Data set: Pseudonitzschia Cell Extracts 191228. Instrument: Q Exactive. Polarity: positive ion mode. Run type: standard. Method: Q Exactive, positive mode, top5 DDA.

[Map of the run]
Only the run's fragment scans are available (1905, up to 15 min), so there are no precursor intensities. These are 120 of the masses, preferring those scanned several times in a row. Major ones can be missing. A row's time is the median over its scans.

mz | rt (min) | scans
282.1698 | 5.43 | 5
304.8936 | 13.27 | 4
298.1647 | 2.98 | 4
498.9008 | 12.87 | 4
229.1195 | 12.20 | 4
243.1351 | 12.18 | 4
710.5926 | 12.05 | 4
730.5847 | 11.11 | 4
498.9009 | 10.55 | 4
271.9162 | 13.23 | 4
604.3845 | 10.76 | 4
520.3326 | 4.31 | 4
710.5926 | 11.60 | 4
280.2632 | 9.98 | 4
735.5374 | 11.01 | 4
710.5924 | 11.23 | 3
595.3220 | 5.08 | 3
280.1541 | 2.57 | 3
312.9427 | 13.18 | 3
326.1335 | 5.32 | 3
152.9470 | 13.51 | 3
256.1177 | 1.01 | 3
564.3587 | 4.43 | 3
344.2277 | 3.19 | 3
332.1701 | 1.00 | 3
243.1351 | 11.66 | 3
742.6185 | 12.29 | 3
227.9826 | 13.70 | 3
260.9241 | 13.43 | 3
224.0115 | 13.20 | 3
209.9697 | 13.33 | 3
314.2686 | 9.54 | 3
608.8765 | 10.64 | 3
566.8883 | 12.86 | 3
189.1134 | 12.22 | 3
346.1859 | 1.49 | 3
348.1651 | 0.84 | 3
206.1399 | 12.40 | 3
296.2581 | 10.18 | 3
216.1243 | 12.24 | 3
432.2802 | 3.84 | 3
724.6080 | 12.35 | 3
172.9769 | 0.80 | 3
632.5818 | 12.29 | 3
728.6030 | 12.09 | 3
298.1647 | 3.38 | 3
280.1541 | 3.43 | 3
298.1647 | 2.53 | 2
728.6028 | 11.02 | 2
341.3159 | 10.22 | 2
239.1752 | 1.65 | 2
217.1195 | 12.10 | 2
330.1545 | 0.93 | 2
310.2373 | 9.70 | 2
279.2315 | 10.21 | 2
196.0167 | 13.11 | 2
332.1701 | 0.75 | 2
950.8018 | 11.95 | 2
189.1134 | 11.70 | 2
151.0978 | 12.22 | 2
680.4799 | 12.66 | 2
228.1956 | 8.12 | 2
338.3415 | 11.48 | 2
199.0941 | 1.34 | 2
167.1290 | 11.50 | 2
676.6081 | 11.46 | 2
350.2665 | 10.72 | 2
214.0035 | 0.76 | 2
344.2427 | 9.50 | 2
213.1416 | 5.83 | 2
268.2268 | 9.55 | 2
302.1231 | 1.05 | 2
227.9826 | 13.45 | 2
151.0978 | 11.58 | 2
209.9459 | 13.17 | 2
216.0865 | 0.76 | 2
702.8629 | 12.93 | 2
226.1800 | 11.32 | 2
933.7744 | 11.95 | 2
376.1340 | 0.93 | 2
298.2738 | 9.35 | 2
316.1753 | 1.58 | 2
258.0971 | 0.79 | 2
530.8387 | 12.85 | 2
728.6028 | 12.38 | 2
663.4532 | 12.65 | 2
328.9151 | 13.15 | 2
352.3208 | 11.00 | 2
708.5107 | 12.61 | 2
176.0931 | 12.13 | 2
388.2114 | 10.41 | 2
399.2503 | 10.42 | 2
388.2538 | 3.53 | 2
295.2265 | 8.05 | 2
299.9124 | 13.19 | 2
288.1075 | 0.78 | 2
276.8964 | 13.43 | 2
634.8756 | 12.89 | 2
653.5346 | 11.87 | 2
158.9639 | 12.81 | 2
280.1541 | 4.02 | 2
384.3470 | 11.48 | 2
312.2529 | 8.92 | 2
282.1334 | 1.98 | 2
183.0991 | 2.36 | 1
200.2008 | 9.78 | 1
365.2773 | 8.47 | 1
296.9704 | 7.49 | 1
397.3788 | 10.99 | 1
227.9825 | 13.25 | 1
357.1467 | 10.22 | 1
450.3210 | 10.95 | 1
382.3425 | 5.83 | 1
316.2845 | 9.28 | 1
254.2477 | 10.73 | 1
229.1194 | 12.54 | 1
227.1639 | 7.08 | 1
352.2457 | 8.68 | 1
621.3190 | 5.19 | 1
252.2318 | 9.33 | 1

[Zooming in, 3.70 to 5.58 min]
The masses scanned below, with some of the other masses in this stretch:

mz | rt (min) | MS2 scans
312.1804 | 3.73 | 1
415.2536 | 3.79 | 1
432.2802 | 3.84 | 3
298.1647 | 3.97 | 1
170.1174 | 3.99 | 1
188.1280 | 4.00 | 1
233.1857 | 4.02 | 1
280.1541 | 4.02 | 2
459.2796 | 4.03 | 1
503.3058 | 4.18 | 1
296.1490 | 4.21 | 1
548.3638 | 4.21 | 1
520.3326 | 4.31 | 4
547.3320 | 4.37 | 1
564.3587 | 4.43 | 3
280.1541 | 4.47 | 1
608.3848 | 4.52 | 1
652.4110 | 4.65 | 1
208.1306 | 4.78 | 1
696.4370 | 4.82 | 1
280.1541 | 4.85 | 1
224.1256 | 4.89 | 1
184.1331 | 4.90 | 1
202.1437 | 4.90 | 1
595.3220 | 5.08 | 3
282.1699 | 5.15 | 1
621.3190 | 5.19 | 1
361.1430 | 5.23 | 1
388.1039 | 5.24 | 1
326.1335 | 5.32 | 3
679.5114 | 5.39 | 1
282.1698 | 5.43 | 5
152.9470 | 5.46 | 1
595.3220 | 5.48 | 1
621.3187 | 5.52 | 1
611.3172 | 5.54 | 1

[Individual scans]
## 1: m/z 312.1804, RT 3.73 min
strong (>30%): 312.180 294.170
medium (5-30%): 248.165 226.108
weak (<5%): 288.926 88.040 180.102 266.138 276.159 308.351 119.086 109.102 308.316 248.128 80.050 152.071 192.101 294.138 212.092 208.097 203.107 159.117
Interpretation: Likely formula C16H25NO5 ([M+H]+, ion C16H26NO5+).
Peak assignments:
80.050 C5H6N+
88.040 C3H6NO2+
109.102 C8H13+
119.086 C9H11+
152.071 C8H10NO2+
159.117 C12H15+
180.102 C10H14NO2+
192.101 C11H14NO2+
203.107 C13H15O2+
208.097 C11H14NO3+
212.092 C10H14NO4+
226.108 C11H16NO4+ (C5H10O lost)
248.165 C15H22NO2+ (CH2O2 + H2O lost)
294.170 C16H24NO4+ (H2O lost)
312.180 C16H26NO5+ precursor

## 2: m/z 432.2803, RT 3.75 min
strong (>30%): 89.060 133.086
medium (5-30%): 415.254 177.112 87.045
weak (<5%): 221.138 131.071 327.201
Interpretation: [M+NH4]+ of C18H38O10, probably Nonaethylene glycol, OCCOCCOCCOCCOCCOCCOCCOCCOCCO.
Peak assignments:
87.045 C4H7O2+
89.060 C4H9O2+ (*CCOCCO)
133.086 C6H13O3+ (*CCOCCOCCO)
177.112 C8H17O4+ (*CCOCCOCCOCCO)
Candidates for C18H38O10 [M+NH4]+, with the chance of each:
Nonaethylene glycol, OCCOCCOCCOCCOCCOCCOCCOCCOCCO, p=0.88
other, p=0.12

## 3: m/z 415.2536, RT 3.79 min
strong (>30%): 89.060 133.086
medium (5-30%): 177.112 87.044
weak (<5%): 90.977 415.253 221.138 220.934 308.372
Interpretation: Appears at about the same time as scan 2, and together they fit one molecule, C18H38O10, as [M+NH4]+ there and [M+H]+ here. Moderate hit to Nonaethylene glycol, OCCOCCOCCOCCOCCOCCOCCOCCOCCO; C18H38O10 as [M+H]+. The formula is firmer than the structure.
Peak assignments:
87.044 C4H7O2+
89.060 C4H9O2+
133.086 C6H13O3+
177.112 C8H17O4+
221.138 C10H21O5+
415.253 C18H39O10+ precursor

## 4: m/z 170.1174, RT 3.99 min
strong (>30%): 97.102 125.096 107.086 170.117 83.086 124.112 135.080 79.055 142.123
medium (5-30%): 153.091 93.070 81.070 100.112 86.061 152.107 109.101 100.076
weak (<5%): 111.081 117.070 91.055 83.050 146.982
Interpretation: Ion formula C9H16NO2+; adduct and structure open.
Peak assignments:
79.055 C6H7+ (C3H9NO2 lost)
81.070 C6H9+ (C3H7NO2 lost)
83.086 C6H11+ (C3H5NO2 lost)
86.061 C4H8NO+ (C5H8O lost)
93.070 C7H9+ (C2H7NO2 lost)
97.102 C7H13+ (C2H3NO2 lost)
100.076 C5H10NO+ (C4H6O lost)
100.112 C6H14N+ (C3H2O2 lost)
107.086 C8H11+ (CH5NO2 lost)
109.101 C8H13+ (CH3NO2 lost)
111.081 C7H11O+ (C2H5NO lost)
117.070 C9H9+ (2 H2O + NH3 lost)
124.112 C8H14N+ (CH2O2 lost)
125.096 C8H13O+ (CH3NO lost)
135.080 C9H11O+ (H2O + NH3 lost)
142.123 C8H16NO+ (CO lost)
152.107 C9H14NO+ (H2O lost)
153.091 C9H13O2+ (NH3 lost)
170.117 C9H16NO2+ precursor

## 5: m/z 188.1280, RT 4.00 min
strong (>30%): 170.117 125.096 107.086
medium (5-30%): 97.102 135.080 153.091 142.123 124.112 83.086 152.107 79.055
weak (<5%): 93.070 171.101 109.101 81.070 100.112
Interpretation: Likely formula C9H17NO3 ([M+H]+, ion C9H18NO3+). Likely class: Fatty Acyls.
Peak assignments:
79.055 C6H7+
83.086 C6H11+
93.070 C7H9+
97.102 C7H13+ (C2H5NO3 lost)
107.086 C8H11+
124.112 C8H14N+ (CH2O2 + H2O lost)
125.096 C8H13O+ (CH5NO2 lost)
135.080 C9H11O+ (2 H2O + NH3 lost)
142.123 C8H16NO+ (CH2O2 lost)
152.107 C9H14NO+ (2 H2O lost)
153.091 C9H13O2+ (H2O + NH3 lost)
170.117 C9H16NO2+ (H2O lost)
Candidates for C9H17NO3 [M+H]+, with the chance of each:
9-amino-9-oxononanoic acid, NC(=O)CCCCCCCC(=O)O, p=0.33
8-amino-7-oxononanoic acid, CC(N)C(=O)CCCCCC(=O)O, p=0.07
8-amino-2-methyl-8-oxooctanoic acid, CC(CCCCCC(N)=O)C(=O)O, p=0.05
other, p=0.55

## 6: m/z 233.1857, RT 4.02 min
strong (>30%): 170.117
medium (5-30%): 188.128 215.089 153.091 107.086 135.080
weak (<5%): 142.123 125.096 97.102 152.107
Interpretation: Likely formula C11H21NO3 ([M+NH4]+, ion C11H25N2O3+).
Peak assignments:
107.086 C8H11+
125.096 C8H13O+
142.123 C8H16NO+ (C3H9NO2 lost)
170.117 C9H16NO2+
188.128 C9H18NO3+ (C2H7N lost)
Candidates for C11H21NO3 [M+NH4]+, with the chance of each:
ethyl 9-amino-9-oxononanoate, CCOC(=O)CCCCCCCC(N)=O, p=0.11
other, p=0.89

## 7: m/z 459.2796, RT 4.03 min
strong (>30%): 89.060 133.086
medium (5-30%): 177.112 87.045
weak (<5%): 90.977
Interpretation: Best structure, with high confidence: decaethylene glycol, OCCOCCOCCOCCOCCOCCOCCOCCOCCOCCO (C20H42O11, [M+H]+).
Peak assignments:
87.045 C4H7O2+
89.060 C4H9O2+ (*CCOCCO)
133.086 C6H13O3+ (*CCOCCOCCO)
177.112 C8H17O4+ (*CCOCCOCCOCCO)
Candidates for C20H42O11 [M+H]+, with the chance of each:
decaethylene glycol, OCCOCCOCCOCCOCCOCCOCCOCCOCCOCCO, p=0.92
other, p=0.08

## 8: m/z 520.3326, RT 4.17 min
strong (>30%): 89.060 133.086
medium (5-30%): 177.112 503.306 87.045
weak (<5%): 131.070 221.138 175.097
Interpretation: [M+NH4]+ of undecaethylene glycol (C22H46O12); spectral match. OCCOCCOCCOCCOCCOCCOCCOCCOCCOCCOCCO.
Peak assignments:
87.045 C4H7O2+
89.060 C4H9O2+ (*CCOCCO)
131.070 C6H11O3+
133.086 C6H13O3+ (*CCOCCOCCO)
175.097 C8H15O4+
177.112 C8H17O4+ (*CCOCCOCCOCCO)
221.138 C10H21O5+ (*CCOCCOCCOCCOCCO)

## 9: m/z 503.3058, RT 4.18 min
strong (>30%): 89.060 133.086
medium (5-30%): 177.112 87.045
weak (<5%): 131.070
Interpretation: Neutral formula C22H46O12 ([M+H]+); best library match undecaethylene glycol, SMILES OCCOCCOCCOCCOCCOCCOCCOCCOCCOCCOCCO.
Peak assignments:
87.045 C4H7O2+
89.060 C4H9O2+ (*CCOCCO)
131.070 C6H11O3+
133.086 C6H13O3+ (*CCOCCOCCO)
177.112 C8H17O4+ (*CCOCCOCCOCCO)

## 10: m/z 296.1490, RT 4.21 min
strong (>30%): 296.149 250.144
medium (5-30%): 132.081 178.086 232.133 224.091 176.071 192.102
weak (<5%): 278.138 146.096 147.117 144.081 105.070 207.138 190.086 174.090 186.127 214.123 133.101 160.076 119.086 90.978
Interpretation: Likely formula C15H21NO5 ([M+H]+, ion C15H22NO5+).
Peak assignments:
105.070 C8H9+
132.081 C9H10N+
144.081 C10H10N+
146.096 C10H12N+
147.117 C11H15+
176.071 C10H10NO2+
178.086 C10H12NO2+
192.102 C11H14NO2+
207.138 C13H19O2+ (C2H3NO3 lost)
224.091 C11H14NO4+ (C4H8O lost)
232.133 C14H18NO2+ (CH2O2 + H2O lost)
250.144 C14H20NO3+ (CH2O2 lost)
278.138 C15H20NO4+ (H2O lost)
296.149 C15H22NO5+ precursor

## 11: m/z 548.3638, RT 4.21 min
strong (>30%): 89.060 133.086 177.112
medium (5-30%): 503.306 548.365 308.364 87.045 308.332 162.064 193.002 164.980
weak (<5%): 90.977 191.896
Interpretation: Likely formula C24H50O12 ([M+NH4]+, ion C24H54NO12+).
Peak assignments:
87.045 C4H7O2+
89.060 C4H9O2+
133.086 C6H13O3+
177.112 C8H17O4+
308.332 C21H42N+
548.365 C24H54NO12+ precursor
Candidates for C24H50O12 [M+NH4]+, with the chance of each:
CCOCCOCCOCCOCCOCCOCCOCCOCCOCCOCCOCCO (in silico), p=0.13
other, p=0.87

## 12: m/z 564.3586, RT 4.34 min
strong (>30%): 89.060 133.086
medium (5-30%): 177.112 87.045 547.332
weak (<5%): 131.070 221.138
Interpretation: dodecaethylene glycol, C24H50O13, [M+NH4]+, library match (level 2). SMILES C(COCCOCCOCCOCCOCCOCCOCCOCCOCCOCCO)OCCO Isomers are not excluded.
Peak assignments:
87.045 C4H7O2+
89.060 C4H9O2+ (*CCOCCO)
131.070 C6H11O3+
133.086 C6H13O3+ (*CCOCCOCCO)
177.112 C8H17O4+ (*CCOCCOCCOCCO)
221.138 C10H21O5+ (*CCOCCOCCOCCOCCO)
547.332 C24H51O13+ (NH3 lost)

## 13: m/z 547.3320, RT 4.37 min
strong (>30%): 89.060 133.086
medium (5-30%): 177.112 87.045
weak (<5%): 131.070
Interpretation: Comes out with scan 12, and together they fit one molecule, C24H50O13, as [M+NH4]+ there and [M+H]+ here. [M+H]+ of C24H50O13, probably dodecaethylene glycol, OCCOCCOCCOCCOCCOCCOCCOCCOCCOCCOCCOCCO. Likely class: Organooxygen compounds.
Peak assignments:
87.045 C4H7O2+
89.060 C4H9O2+ (*CCOCCO)
133.086 C6H13O3+ (*CCOCCOCCO)
177.112 C8H17O4+ (*CCOCCOCCOCCO)
Candidates for C24H50O13 [M+H]+, with the chance of each:
dodecaethylene glycol, OCCOCCOCCOCCOCCOCCOCCOCCOCCOCCOCCOCCO, p=0.84
other, p=0.16

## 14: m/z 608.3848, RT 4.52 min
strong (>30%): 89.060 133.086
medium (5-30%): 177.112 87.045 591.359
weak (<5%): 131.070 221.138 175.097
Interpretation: Level 3: C26H54O14 | [M+NH4]+ | HO-PEG13-OH or isomer | C(COCCOCCO)OCCOCCOCCOCCOCCOCCOCCOCCOCCOCCO.
Peak assignments:
87.045 C4H7O2+
89.060 C4H9O2+
133.086 C6H13O3+
177.112 C8H17O4+
221.138 C10H21O5+

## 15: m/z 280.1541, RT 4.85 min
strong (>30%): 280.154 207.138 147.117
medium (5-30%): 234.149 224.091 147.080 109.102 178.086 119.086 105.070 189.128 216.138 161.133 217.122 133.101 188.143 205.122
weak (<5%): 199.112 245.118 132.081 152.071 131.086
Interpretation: Ion formula C15H22NO4+; adduct and structure open.
Peak assignments:
105.070 C8H9+
109.102 C8H13+
119.086 C9H11+
131.086 C10H11+
132.081 C9H10N+
133.101 C10H13+
147.080 C10H11O+
147.117 C11H15+
152.071 C8H10NO2+
161.133 C12H17+
178.086 C10H12NO2+
188.143 C13H18N+ (C2H4O4 lost)
189.128 C13H17O+ (C2H5NO3 lost)
199.112 C14H15O+
207.138 C13H19O2+ (C2H3NO2 lost)
216.138 C14H18NO+ (CH2O2 + H2O lost)
217.122 C14H17O2+ (CH5NO2 lost)
224.091 C11H14NO4+ (C4H8 lost)
234.149 C14H20NO2+ (CH2O2 lost)
245.118 C15H17O3+ (H2O + NH3 lost)
280.154 C15H22NO4+ precursor

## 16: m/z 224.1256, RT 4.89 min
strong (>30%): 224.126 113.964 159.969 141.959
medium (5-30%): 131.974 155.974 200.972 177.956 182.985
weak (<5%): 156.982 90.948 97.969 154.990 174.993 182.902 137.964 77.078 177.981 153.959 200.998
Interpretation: Ion formula C10H19NNaO3+; adduct and structure open. This ion alone may not settle the call. Much of the strong signal is not assigned to this ion.

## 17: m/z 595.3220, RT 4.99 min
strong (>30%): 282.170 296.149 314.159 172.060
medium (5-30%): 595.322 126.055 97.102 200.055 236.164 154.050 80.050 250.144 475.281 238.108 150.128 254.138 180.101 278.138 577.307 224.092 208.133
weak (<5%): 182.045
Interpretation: No formula scored well. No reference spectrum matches.

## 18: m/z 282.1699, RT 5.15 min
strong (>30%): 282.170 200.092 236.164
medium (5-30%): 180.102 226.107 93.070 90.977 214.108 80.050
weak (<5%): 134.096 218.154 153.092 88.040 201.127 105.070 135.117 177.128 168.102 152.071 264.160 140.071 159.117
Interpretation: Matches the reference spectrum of Dainic Acid A. Formula C15H23NO4, ion [M+H]+, structure CC(C)=CCC=C(C)C1CNC(C(=O)O)C1CC(=O)O. Regioisomers cannot be ruled out by MS2.
Peak assignments:
80.050 C5H6N+
88.040 C3H6NO2+
93.070 C7H9+
105.070 C8H9+
134.096 C9H12N+
135.117 C10H15+
140.071 C7H10NO2+
152.071 C8H10NO2+
153.092 C9H13O2+
159.117 C12H15+
168.102 C9H14NO2+
177.128 C12H17O+
180.102 C10H14NO2+
200.092 C9H14NO4+ (C6H10 lost)
214.108 C10H16NO4+ (*C=C(C)C1CNC(C(=O)O)C1CC(=O)O)
218.154 C14H20NO+ (CH2O2 + H2O lost)
226.107 C11H16NO4+ (*CC=C(C)C1CNC(C(=O)O)C1CC(=O)O)
236.164 C14H22NO2+ (CH2O2 lost)
264.160 C15H22NO3+ (H2O lost)
282.170 C15H24NO4+ precursor

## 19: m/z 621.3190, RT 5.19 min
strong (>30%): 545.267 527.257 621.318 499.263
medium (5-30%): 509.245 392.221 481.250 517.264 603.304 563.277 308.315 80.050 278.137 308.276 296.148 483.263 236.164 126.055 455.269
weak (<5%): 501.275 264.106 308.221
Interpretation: No formula scored well. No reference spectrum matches.

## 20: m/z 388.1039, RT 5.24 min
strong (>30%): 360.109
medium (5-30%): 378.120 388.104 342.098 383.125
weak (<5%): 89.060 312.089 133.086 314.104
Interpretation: Losses from the precursor: CO to 360.109. No formula scored well. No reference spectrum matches.

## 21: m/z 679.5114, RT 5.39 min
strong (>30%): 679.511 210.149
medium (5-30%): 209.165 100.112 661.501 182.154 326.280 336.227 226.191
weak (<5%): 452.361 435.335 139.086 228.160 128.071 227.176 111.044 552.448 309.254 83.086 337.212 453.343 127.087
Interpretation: [M+H]+ of C36H66N6O6; a weak lead is O=C1CCCCC(=O)NCCCCCCNC(=O)CCCCC(=O)NCCCCCCNC(=O)CCCCC(=O)NCCCCCCN1 or something close to it.
Peak assignments:
83.086 C6H11+
100.112 C6H14N+
111.044 C6H7O2+
127.087 C6H11N2O+
128.071 C6H10NO2+
139.086 C7H11N2O+
182.154 C11H20NO+
209.165 C12H21N2O+
210.149 C12H20NO2+
226.191 C12H24N3O+
227.176 C12H23N2O2+
228.160 C12H22NO3+
309.254 C18H33N2O2+
337.212 C18H29N2O4+
435.335 C24H43N4O3+
452.361 C24H46N5O3+
552.448 C30H58N5O4+
679.511 C36H67N6O6+ precursor
Candidates for C36H66N6O6 [M+H]+, with the chance of each:
O=C1CCCCC(=O)NCCCCCCNC(=O)CCCCC(=O)NCCCCCCNC(=O)CCCCC(=O)NCCCCCCN1, p=0.35
other, p=0.65

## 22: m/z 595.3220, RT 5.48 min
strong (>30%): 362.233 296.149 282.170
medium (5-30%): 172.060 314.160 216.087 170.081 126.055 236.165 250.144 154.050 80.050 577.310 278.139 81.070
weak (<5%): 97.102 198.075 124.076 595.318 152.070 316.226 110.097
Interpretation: No formula scored well. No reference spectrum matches.

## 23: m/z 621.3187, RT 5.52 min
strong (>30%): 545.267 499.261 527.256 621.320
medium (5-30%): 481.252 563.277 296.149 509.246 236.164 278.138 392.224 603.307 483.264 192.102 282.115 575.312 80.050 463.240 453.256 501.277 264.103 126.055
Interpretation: No formula scored well. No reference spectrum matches.

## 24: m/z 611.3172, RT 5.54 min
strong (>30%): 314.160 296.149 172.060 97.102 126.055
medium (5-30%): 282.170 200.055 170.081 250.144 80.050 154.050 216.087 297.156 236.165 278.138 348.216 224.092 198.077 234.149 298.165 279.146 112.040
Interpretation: Best ion formula, uncertain: C30H47N2O11+.
Peak assignments:
80.050 C5H6N+
97.102 C7H13+
112.040 C5H6NO2+
126.055 C6H8NO2+
154.050 C7H8NO3+
170.081 C8H12NO3+
172.060 C7H10NO4+
198.077 C9H12NO4+
200.055 C8H10NO5+
216.087 C9H14NO5+
224.092 C11H14NO4+
234.149 C14H20NO2+
236.165 C14H22NO2+
250.144 C14H20NO3+
278.138 C15H20NO4+
296.149 C15H22NO5+
298.165 C15H24NO5+
Candidates for C30H46N2O11 [M+H]+, with the chance of each:
O=C(O)C1CCC(C(=O)O)C(CONC2CCC(OC3CCC(NC(=O)C4CC(C(=O)O)CCC4C(=O)O)CC3)CC2)C1, p=0.14
O=C(O)C1CCC(CONC2CCC(OC3CCC(NC(=O)C4CCC(C(=O)O)CC4C(=O)O)CC3)CC2)C(C(=O)O)C1, p=0.06
other, p=0.80

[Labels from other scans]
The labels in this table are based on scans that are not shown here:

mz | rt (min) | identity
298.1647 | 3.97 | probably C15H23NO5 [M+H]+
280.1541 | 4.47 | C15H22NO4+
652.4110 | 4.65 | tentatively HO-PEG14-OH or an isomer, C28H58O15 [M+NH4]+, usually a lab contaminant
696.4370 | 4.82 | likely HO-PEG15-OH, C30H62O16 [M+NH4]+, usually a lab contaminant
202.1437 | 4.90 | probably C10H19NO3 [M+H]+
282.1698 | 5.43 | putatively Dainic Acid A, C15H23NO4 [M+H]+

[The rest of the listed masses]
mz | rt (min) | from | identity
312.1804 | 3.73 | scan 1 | probably C16H25NO5 [M+H]+
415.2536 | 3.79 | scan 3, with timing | probably [M+H]+ of the molecule that gives 432.2802 (likely Nonaethylene glycol), usually a lab contaminant
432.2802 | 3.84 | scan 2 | likely Nonaethylene glycol, C18H38O10 [M+NH4]+, usually a lab contaminant
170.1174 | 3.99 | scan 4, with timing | probably [M+H-H2O]+ of the molecule that gives 188.1280 (C9H17NO3)
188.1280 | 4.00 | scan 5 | probably C9H17NO3 [M+H]+
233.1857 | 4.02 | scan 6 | probably C11H21NO3 [M+NH4]+
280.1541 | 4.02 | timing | probably [M+H-H2O]+ of the molecule that gives 298.1647 (C15H23NO5)
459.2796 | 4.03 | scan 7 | decaethylene glycol, C20H42O11 [M+H]+, usually a lab contaminant
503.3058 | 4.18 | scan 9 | putatively undecaethylene glycol, C22H46O12 [M+H]+, usually a lab contaminant
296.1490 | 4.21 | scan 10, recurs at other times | probably C15H21NO5 [M+H]+ (perhaps background, or a peak's tail)
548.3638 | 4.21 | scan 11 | probably C24H50O12 [M+NH4]+
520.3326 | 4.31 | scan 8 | putatively undecaethylene glycol, C22H46O12 [M+NH4]+, usually a lab contaminant
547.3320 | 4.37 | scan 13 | likely dodecaethylene glycol, C24H50O13 [M+H]+, usually a lab contaminant
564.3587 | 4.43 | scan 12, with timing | probably [M+NH4]+ of the molecule that gives 547.3320 (likely dodecaethylene glycol), usually a lab contaminant
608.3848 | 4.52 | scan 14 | tentatively HO-PEG13-OH or an isomer, C26H54O14 [M+NH4]+, usually a lab contaminant
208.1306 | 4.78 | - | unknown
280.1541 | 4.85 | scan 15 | C15H22NO4+
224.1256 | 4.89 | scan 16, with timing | probably [M+Na]+ of the molecule that gives 202.1437 (C10H19NO3)
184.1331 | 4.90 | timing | probably [M+H-H2O]+ of the molecule that gives 202.1437 (C10H19NO3)
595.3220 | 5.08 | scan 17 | unknown
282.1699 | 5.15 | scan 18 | putatively Dainic Acid A, C15H23NO4 [M+H]+
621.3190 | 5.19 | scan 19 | unknown
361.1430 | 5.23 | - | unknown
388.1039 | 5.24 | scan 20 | unknown
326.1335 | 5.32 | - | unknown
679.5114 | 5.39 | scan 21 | tentatively O=C1CCCCC(=O)NCCCCCCNC(=O)CCCCC(=O)NCCCCCCNC(=O)CCCCC(=O)NCCCCCCN1 or an isomer, C36H66N6O6 [M+H]+, usually a lab contaminant
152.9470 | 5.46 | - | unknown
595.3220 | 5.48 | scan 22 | unknown
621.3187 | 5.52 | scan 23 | unknown
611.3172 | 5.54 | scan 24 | tentatively C30H47N2O11+

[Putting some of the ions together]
- At 3.84 min, 2 masses probably come from one molecule, likely Nonaethylene glycol (C18H38O10), usually a lab contaminant: 432.2802 [M+NH4]+ and 415.2536 [M+H]+.
- At 3.97 min, 2 masses probably come from one molecule, C15H23NO5: 298.1647 [M+H]+ and 280.1541 [M+H-H2O]+.
- At 4.00 min, 2 masses probably come from one molecule, C9H17NO3: 188.1280 [M+H]+ and 170.1174 [M+H-H2O]+.
- At 4.37 min, 2 masses probably come from one molecule, likely dodecaethylene glycol (C24H50O13), usually a lab contaminant: 547.3320 [M+H]+ and 564.3587 [M+NH4]+.
- At 4.90 min, 3 masses probably come from one molecule, C10H19NO3: 202.1437 [M+H]+, 224.1256 [M+Na]+ and 184.1331 [M+H-H2O]+.